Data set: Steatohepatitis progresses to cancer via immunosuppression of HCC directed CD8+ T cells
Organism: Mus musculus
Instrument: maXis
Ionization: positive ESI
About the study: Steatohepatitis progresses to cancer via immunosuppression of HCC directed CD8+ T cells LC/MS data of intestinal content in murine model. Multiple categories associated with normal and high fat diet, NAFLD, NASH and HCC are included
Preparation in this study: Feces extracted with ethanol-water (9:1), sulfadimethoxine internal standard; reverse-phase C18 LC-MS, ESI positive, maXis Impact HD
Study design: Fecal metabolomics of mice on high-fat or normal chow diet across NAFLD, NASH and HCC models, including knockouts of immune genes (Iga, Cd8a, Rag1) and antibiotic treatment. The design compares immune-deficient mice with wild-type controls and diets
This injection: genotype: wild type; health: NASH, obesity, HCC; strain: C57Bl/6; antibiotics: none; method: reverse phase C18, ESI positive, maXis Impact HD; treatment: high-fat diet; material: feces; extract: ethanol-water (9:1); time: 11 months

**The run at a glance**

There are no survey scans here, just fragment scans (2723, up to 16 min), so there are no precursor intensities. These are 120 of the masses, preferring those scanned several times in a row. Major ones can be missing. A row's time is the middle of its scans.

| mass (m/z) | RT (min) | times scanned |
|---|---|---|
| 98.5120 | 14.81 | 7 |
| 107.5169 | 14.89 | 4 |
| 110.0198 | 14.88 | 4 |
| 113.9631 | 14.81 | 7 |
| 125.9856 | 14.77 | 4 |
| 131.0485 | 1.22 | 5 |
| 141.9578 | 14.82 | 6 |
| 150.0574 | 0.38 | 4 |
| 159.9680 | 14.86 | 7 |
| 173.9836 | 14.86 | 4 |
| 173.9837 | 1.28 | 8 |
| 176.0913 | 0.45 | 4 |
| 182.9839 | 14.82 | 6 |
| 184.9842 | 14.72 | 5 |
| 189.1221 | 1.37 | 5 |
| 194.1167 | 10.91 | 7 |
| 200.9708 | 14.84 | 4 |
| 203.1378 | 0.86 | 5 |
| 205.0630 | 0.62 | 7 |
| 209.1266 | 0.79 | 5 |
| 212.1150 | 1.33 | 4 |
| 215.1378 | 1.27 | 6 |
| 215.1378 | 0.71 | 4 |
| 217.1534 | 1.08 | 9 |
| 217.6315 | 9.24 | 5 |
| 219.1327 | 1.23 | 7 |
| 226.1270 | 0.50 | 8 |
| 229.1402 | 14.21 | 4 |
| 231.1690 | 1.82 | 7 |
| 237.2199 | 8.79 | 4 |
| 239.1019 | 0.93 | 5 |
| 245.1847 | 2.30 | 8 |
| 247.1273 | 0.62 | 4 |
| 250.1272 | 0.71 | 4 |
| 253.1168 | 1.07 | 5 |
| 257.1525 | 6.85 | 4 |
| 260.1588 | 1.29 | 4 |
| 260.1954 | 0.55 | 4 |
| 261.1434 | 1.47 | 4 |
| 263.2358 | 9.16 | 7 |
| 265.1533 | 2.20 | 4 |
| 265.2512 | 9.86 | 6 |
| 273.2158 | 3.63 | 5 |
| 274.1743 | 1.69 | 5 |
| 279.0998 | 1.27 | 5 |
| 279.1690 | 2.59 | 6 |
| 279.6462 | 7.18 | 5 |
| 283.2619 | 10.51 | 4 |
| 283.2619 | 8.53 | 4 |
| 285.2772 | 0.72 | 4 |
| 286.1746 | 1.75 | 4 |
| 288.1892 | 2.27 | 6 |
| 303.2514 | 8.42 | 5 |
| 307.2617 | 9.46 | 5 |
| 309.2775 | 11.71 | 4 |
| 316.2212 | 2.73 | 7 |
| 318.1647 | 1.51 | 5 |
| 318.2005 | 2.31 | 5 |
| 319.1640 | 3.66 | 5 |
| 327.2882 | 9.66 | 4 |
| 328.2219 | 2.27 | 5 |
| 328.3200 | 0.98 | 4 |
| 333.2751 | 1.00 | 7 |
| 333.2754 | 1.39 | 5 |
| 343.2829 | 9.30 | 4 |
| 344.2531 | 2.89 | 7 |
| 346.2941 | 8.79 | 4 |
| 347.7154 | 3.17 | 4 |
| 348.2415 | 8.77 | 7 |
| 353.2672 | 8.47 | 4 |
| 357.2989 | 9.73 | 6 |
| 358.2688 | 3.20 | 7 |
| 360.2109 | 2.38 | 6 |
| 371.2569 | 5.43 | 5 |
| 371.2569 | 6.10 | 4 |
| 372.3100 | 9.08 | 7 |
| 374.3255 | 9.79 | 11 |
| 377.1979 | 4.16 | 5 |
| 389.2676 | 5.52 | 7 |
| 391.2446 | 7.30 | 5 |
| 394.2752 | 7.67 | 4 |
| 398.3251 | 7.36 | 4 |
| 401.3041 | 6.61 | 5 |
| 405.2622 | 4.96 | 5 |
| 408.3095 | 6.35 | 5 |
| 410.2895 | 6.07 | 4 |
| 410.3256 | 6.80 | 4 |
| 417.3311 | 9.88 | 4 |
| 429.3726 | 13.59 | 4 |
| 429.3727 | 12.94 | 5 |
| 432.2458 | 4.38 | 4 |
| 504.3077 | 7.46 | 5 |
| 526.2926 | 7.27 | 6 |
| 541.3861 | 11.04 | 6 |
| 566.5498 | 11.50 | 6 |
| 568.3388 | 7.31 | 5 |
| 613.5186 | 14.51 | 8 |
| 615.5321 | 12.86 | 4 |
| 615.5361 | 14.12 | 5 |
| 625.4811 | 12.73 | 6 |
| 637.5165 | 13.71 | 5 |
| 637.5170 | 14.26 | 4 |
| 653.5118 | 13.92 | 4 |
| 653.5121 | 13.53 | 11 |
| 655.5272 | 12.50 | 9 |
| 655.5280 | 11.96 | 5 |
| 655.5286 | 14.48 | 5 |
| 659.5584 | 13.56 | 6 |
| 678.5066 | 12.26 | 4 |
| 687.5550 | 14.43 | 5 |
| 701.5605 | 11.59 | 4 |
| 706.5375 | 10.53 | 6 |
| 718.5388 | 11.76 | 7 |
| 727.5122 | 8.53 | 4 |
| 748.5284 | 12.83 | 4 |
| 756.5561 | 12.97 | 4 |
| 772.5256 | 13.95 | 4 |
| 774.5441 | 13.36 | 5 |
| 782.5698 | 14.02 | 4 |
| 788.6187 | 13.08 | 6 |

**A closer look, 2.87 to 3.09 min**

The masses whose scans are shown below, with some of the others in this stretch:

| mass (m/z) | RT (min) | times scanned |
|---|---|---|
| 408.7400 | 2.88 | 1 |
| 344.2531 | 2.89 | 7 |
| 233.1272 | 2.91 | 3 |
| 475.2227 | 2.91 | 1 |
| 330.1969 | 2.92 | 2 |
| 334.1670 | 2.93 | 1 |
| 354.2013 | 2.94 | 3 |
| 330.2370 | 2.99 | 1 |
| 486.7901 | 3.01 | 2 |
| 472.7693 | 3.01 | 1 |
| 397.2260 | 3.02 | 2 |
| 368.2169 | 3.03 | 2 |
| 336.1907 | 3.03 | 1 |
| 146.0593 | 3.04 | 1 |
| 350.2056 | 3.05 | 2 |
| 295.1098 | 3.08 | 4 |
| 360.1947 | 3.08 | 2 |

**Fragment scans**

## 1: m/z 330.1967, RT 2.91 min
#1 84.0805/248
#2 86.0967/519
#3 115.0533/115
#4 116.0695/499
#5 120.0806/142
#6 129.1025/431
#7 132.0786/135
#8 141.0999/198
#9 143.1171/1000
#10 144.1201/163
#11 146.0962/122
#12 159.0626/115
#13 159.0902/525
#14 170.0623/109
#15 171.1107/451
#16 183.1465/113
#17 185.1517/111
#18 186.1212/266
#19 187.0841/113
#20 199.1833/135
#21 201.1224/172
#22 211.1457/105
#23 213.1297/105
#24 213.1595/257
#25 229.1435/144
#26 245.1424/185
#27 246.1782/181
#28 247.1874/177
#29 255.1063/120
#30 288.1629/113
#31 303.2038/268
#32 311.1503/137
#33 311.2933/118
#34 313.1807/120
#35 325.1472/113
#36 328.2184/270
Fragments with one fitting formula: 146.0962 C10H12N+, 120.0806 C8H10N+, 116.0695 C5H10NO2+, 86.0967 C5H12N+, 84.0805 C5H10N+. Possible markers: 86.0967 (leucine or isoleucine immonium), 84.0805 (lysine or pipecolate immonium).

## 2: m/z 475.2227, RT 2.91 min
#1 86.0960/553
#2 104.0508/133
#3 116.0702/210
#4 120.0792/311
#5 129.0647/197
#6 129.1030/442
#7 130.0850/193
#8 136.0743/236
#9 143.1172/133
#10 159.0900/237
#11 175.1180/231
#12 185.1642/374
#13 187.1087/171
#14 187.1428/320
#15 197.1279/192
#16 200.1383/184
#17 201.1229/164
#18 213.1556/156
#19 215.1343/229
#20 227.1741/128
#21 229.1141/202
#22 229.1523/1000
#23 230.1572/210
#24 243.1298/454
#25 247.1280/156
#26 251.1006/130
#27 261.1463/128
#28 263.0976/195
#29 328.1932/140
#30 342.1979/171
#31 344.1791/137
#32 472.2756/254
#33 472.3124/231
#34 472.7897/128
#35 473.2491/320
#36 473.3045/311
C20H35N4O7S+; most likely C20H34N4O7S as [M+H]+. No structure assigned. A better scan would help confirm this. Estimated probability 0.90.
Annotated peaks: m/z 86.0960 C5H12N+; m/z 116.0702 C5H10NO2+; m/z 120.0792 C8H10N+; m/z 129.0647 C5H9N2O2+; m/z 129.1030 C6H13N2O+; m/z 130.0850 C6H12NO2+; m/z 136.0743 C8H10NO+; m/z 143.1172 C7H15N2O+; m/z 159.0900 C10H11N2+; m/z 175.1180 C6H15N4O2+; m/z 185.1642 C10H21N2O+; m/z 187.1428 C9H19N2O2+; m/z 197.1279 C10H17N2O2+; m/z 200.1383 C9H18N3O2+; m/z 201.1229 C9H17N2O3+; m/z 227.1741 C12H23N2O2+; m/z 229.1141 C5H17N4O6+; m/z 229.1523 C11H21N2O3+; m/z 243.1298 C6H19N4O6+; m/z 247.1280 C10H19N2O5+; m/z 251.1006 C12H15N2O4+; m/z 261.1463 C16H21O3+; m/z 263.0976 C8H15N4O6+; m/z 328.1932 C17H30NO3S+; m/z 342.1979 C16H28N3O5+
Structure candidates for C20H34N4O7S [M+H]+, most likely first: CCC(C)C(NC(=O)C1CCCN1C(=O)C(CCSC)NC(=O)C(N)CC(=O)O)C(=O)O (in silico), p=0.08; CSCCC(NC(=O)C(N)CC(=O)O)C(=O)N1CCCC1C(=O)NC(CC(C)C)C(=O)O (in silico), p=0.03; other, p=0.89

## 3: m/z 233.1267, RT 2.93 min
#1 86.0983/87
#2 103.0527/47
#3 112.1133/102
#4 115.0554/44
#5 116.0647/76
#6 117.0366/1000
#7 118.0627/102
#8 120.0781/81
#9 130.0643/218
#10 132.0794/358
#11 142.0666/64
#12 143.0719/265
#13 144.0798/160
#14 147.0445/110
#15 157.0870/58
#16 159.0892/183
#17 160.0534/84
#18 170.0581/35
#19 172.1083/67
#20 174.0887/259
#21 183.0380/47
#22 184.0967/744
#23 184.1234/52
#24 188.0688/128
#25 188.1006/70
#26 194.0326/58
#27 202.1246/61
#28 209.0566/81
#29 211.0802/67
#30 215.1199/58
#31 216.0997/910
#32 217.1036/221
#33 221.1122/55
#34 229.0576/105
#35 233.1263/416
Composition C13H17N2O2+; not identified further. A better scan would help confirm this.

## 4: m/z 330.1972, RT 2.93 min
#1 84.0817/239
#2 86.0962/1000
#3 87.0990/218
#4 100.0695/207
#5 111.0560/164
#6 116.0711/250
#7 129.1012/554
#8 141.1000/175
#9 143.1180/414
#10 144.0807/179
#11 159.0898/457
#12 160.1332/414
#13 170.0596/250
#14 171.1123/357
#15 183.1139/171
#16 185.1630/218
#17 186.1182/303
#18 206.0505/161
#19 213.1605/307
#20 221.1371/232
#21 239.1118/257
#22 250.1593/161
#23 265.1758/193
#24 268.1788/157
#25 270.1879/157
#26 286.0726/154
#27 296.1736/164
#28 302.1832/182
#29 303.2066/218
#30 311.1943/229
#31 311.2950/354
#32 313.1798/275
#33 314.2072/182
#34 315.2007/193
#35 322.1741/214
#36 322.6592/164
Fragments with one fitting formula: 144.0807 C10H10N+, 116.0711 C5H10NO2+, 111.0560 C5H7N2O+, 86.0962 C5H12N+, 84.0817 C5H10N+. Possible markers: 86.0962 (leucine or isoleucine immonium), 84.0817 (lysine or pipecolate immonium).

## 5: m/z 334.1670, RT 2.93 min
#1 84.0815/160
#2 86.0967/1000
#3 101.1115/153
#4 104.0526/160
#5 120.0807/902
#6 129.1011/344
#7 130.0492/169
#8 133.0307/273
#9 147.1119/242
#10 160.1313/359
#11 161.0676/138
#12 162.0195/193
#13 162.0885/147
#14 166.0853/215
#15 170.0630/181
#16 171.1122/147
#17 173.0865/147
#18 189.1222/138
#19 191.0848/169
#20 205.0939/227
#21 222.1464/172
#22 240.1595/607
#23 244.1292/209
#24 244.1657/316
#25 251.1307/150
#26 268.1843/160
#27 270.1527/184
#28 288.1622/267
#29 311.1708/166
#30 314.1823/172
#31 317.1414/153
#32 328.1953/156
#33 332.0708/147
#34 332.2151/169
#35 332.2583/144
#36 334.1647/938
C15H28NO5S+; most likely C15H27NO5S as [M+H]+. No structure assigned. Estimated probability 0.88. Likely class: Carboxylic acids and derivatives. A better scan would help confirm this.
Annotated peaks: m/z 84.0815 C5H10N+; m/z 86.0967 C5H12N+; m/z 104.0526 C4H10NS+; m/z 120.0807 C8H10N+; m/z 130.0492 C5H8NO3+; m/z 133.0307 C5H9O2S+; m/z 160.1313 C8H18NO2+; m/z 166.0853 C9H12NO2+; m/z 170.0630 C8H12NOS+; m/z 222.1464 C13H20NO2+; m/z 240.1595 C13H22NO3+; m/z 251.1307 C11H23O4S+; m/z 270.1527 C14H24NO2S+; m/z 288.1622 C14H26NO3S+; m/z 317.1414 C15H25O5S+; m/z 334.1647 C15H28NO5S+ precursor
Structure candidates for C15H27NO5S [M+H]+, most likely first: CSCCC(NC(=O)CCCCCCCCC(=O)O)C(=O)O (in silico), p=0.13; other, p=0.87

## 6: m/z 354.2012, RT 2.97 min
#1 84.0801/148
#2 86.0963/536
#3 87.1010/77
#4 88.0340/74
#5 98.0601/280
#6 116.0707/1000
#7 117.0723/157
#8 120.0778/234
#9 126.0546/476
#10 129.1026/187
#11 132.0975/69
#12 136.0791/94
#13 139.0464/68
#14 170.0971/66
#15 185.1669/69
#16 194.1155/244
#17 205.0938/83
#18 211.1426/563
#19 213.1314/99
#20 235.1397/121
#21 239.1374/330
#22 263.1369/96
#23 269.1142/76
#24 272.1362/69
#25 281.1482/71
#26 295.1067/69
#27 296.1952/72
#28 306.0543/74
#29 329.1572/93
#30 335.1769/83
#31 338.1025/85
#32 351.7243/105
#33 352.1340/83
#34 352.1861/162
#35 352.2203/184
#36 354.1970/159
Tentative composition C17H28N3O5+. Estimated probability 0.55.
Annotated peaks: m/z 84.0801 C5H10N+; m/z 86.0963 C5H12N+; m/z 98.0601 C5H8NO+; m/z 116.0707 C5H10NO2+; m/z 126.0546 C6H8NO2+; m/z 129.1026 C6H13N2O+; m/z 170.0971 C12H12N+; m/z 194.1155 C11H16NO2+; m/z 211.1426 C11H19N2O2+; m/z 239.1374 C12H19N2O3+; m/z 263.1369 C14H19N2O3+; m/z 272.1362 C15H18N3O2+; m/z 281.1482 C14H21N2O4+; m/z 296.1952 C15H26N3O3+; m/z 354.1970 C17H28N3O5+ precursor

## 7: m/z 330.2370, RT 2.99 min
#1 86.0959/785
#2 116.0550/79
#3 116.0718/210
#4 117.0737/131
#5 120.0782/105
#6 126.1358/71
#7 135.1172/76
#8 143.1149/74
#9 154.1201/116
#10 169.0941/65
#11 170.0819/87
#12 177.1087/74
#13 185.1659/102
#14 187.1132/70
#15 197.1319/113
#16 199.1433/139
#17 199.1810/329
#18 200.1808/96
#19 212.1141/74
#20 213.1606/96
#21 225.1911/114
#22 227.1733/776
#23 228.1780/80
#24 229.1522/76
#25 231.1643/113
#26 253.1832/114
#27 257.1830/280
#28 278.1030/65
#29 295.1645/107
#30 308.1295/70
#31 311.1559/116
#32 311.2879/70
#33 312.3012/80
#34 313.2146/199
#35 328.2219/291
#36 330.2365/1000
Tentative composition C16H32N3O4+. Estimated probability 0.55.
Annotated peaks: m/z 86.0959 C5H12N+; m/z 135.1172 C10H15+; m/z 170.0819 C8H12NO3+; m/z 197.1319 C15H17+; m/z 199.1433 C10H19N2O2+; m/z 199.1810 C11H23N2O+; m/z 213.1606 C11H21N2O2+; m/z 227.1733 C12H23N2O2+; m/z 229.1522 C11H21N2O3+; m/z 257.1830 C13H25N2O3+; m/z 330.2365 C16H32N3O4+ precursor
Structure candidates for C16H31N3O4 [M+H]+, most likely first: CCCCC(CN(O)C=O)C(=O)NC(C(=O)N(C)C)C(C)(C)C, p=0.37; other, p=0.63

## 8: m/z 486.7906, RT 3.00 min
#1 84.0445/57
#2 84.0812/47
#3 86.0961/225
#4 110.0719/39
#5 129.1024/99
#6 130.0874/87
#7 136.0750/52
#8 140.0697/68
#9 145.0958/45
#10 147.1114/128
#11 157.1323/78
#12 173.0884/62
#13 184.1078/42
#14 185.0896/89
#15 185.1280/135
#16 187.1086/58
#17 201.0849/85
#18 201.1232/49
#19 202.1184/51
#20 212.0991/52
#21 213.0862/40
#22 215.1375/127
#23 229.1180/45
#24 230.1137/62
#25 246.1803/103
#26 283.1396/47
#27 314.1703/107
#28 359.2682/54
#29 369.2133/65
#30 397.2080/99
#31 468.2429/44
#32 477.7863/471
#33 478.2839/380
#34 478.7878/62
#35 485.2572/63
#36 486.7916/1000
Fragments with one fitting formula: 147.1114 C6H15N2O2+, 145.0958 C6H13N2O2+, 86.0961 C5H12N+, 84.0812 C5H10N+, 84.0445 C4H6NO+. Possible markers: 86.0961 (leucine or isoleucine immonium).

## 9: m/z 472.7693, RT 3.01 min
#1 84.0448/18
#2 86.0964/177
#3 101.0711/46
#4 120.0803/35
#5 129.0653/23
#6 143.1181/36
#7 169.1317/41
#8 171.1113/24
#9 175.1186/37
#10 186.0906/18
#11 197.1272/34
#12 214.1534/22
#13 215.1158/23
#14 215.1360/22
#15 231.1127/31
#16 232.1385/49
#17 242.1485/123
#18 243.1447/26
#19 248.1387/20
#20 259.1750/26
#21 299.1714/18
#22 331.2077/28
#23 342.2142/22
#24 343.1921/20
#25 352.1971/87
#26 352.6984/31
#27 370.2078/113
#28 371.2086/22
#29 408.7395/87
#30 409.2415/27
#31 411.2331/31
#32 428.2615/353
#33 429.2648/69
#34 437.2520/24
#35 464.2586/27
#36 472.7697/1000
Fragments with one fitting formula: 120.0803 C8H10N+, 101.0711 C4H9N2O+, 86.0964 C5H12N+. Possible markers: 86.0964 (leucine or isoleucine immonium).

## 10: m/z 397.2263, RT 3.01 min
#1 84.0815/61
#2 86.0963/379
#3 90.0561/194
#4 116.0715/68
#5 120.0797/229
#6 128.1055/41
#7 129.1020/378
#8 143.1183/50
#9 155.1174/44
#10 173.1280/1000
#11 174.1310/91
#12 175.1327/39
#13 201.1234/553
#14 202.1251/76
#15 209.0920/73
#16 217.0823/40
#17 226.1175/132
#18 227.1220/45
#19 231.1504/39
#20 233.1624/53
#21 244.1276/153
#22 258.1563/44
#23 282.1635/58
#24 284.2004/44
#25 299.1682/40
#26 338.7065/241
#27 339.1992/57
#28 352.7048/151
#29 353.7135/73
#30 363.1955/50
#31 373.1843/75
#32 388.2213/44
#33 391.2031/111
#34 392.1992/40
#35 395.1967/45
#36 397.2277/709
Fragments with one fitting formula: 143.1183 C7H15N2O+, 116.0715 C5H10NO2+, 86.0963 C5H12N+, 84.0815 C5H10N+. Possible markers: 86.0963 (leucine or isoleucine immonium).

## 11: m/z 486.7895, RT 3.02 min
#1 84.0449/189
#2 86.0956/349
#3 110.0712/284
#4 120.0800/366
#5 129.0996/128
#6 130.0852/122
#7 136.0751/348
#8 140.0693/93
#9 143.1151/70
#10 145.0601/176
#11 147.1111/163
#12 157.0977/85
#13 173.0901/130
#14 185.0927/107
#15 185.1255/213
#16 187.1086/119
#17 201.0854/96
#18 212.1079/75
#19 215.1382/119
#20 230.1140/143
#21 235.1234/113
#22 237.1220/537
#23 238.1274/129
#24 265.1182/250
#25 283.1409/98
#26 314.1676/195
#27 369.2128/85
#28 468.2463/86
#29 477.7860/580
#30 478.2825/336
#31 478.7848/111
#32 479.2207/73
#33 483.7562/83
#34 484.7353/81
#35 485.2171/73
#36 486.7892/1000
Fragments with one fitting formula: 147.1111 C6H15N2O2+, 86.0956 C5H12N+, 84.0449 C4H6NO+. Possible markers: 86.0956 (leucine or isoleucine immonium), 84.0449 (glutamate or glutamine fragment).

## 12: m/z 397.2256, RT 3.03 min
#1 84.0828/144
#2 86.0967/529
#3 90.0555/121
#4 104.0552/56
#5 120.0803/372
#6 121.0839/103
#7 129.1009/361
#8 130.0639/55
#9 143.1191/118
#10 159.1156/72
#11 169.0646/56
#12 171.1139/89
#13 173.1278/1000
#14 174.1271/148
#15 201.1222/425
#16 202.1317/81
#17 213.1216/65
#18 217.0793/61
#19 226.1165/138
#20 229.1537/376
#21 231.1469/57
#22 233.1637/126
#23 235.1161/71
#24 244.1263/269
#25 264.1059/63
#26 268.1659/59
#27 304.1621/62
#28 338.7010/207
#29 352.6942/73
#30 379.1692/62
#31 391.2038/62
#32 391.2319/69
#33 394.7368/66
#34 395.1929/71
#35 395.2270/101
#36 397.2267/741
Fragments with one fitting formula: 174.1271 C12H16N+, 120.0803 C8H10N+, 90.0555 C3H8NO2+, 86.0967 C5H12N+. Possible markers: 120.0803 (phenylalanine immonium), 86.0967 (leucine or isoleucine immonium).

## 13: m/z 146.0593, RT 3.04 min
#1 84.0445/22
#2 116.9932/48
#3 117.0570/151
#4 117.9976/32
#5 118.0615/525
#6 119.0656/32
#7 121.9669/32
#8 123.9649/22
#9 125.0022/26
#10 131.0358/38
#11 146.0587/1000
Composition C9H8NO+; not identified further. A better scan would help confirm this.

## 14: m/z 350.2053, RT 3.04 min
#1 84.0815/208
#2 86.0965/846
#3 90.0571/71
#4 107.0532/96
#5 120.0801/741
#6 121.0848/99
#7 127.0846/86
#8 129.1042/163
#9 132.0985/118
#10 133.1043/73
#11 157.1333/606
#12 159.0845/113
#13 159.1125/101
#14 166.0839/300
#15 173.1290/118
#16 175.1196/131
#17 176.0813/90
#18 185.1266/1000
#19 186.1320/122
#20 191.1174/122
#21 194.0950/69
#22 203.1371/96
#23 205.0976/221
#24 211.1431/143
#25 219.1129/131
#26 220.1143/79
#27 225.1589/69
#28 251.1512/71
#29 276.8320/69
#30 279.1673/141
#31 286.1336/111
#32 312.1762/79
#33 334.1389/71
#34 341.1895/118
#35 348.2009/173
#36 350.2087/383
[M+H]+ of C18H27N3O4; a weak lead is Ala-Leu-Phe, CC(C)CC(NC(=O)C(C)N)C(=O)NC(Cc1ccccc1)C(=O)O or something close to it. Estimated probability 0.52. Likely class: Polypeptides.
Annotated peaks: m/z 84.0815 C5H10N+; m/z 86.0965 C5H12N+; m/z 120.0801 C8H10N+; m/z 127.0846 C6H11N2O+; m/z 157.1333 C8H17N2O+; m/z 159.1125 C7H15N2O2+; m/z 166.0839 C9H12NO2+; m/z 173.1290 C8H17N2O2+; m/z 176.0813 C9H10N3O+; m/z 185.1266 C9H17N2O2+; m/z 191.1174 C11H15N2O+; m/z 203.1371 C9H19N2O3+; m/z 205.0976 C11H13N2O2+; m/z 211.1431 C11H19N2O2+; m/z 219.1129 C12H15N2O2+; m/z 225.1589 C12H21N2O2+; m/z 251.1512 C17H19N2+; m/z 279.1673 C15H23N2O3+; m/z 350.2087 C18H28N3O4+ precursor
Structure candidates for C18H27N3O4 [M+H]+, most likely first: Ala-Leu-Phe, CC(C)CC(NC(=O)C(C)N)C(=O)NC(Cc1ccccc1)C(=O)O, p=0.40; Ala-Ile-Phe, CCC(C)C(NC(=O)C(C)N)C(=O)NC(Cc1ccccc1)C(=O)O, p=0.04; Ala-Phe-Leu, CC(C)CC(NC(=O)C(Cc1ccccc1)NC(=O)C(C)N)C(=O)O, p=0.03; other, p=0.53

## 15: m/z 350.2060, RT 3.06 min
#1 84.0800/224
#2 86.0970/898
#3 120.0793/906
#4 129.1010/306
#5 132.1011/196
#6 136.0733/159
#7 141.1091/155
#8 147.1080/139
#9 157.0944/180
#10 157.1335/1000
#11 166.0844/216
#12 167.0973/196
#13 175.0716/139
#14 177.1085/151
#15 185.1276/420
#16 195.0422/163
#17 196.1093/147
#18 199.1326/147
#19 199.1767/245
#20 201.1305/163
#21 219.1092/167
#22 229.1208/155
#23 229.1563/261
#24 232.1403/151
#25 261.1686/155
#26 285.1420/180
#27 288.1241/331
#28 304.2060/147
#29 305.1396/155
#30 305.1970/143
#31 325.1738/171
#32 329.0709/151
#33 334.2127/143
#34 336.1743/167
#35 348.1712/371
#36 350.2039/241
C18H28N3O4+; most likely C18H27N3O4 as [M+H]+. No structure assigned. Estimated probability 0.73.
Annotated peaks: m/z 84.0800 C5H10N+; m/z 86.0970 C5H12N+; m/z 120.0793 C8H10N+; m/z 129.1010 C6H13N2O+; m/z 132.1011 C6H14NO2+; m/z 157.1335 C8H17N2O+; m/z 166.0844 C9H12NO2+; m/z 175.0716 C6H11N2O4+; m/z 185.1276 C9H17N2O2+; m/z 199.1326 C11H19O3+; m/z 229.1208 C15H17O2+; m/z 350.2039 C18H28N3O4+ precursor
Structure candidates for C18H27N3O4 [M+H]+, most likely first: Ala-Ile-Phe, CCC(C)C(NC(=O)C(C)N)C(=O)NC(Cc1ccccc1)C(=O)O, p=0.05; Ala-Leu-Phe, CC(C)CC(NC(=O)C(C)N)C(=O)NC(Cc1ccccc1)C(=O)O, p=0.04; Ile-Ala-Phe, CCC(C)C(N)C(=O)NC(C)C(=O)NC(Cc1ccccc1)C(=O)O, p=0.04; other, p=0.87

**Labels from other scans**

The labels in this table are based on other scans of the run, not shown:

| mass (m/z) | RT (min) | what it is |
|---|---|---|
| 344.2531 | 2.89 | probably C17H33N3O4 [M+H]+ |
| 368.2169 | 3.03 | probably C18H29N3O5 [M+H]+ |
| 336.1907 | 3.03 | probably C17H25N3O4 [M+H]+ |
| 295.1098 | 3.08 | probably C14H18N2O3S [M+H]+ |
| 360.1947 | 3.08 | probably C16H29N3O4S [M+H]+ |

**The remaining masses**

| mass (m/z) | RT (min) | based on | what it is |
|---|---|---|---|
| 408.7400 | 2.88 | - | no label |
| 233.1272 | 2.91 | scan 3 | probably C13H17N2O2+ |
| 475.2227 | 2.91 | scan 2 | probably C20H34N4O7S [M+H]+ |
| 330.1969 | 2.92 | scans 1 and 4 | no label |
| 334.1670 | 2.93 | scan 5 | probably C15H27NO5S [M+H]+ |
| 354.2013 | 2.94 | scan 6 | tentatively C17H28N3O5+ |
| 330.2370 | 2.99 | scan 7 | tentatively C16H32N3O4+ |
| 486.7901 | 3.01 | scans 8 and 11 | no label |
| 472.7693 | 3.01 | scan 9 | no label |
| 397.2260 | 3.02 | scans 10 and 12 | no label |
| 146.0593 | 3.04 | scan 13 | probably C9H8NO+ |
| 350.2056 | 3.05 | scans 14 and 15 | tentatively Ala-Leu-Phe or an isomer, C18H27N3O4 [M+H]+ |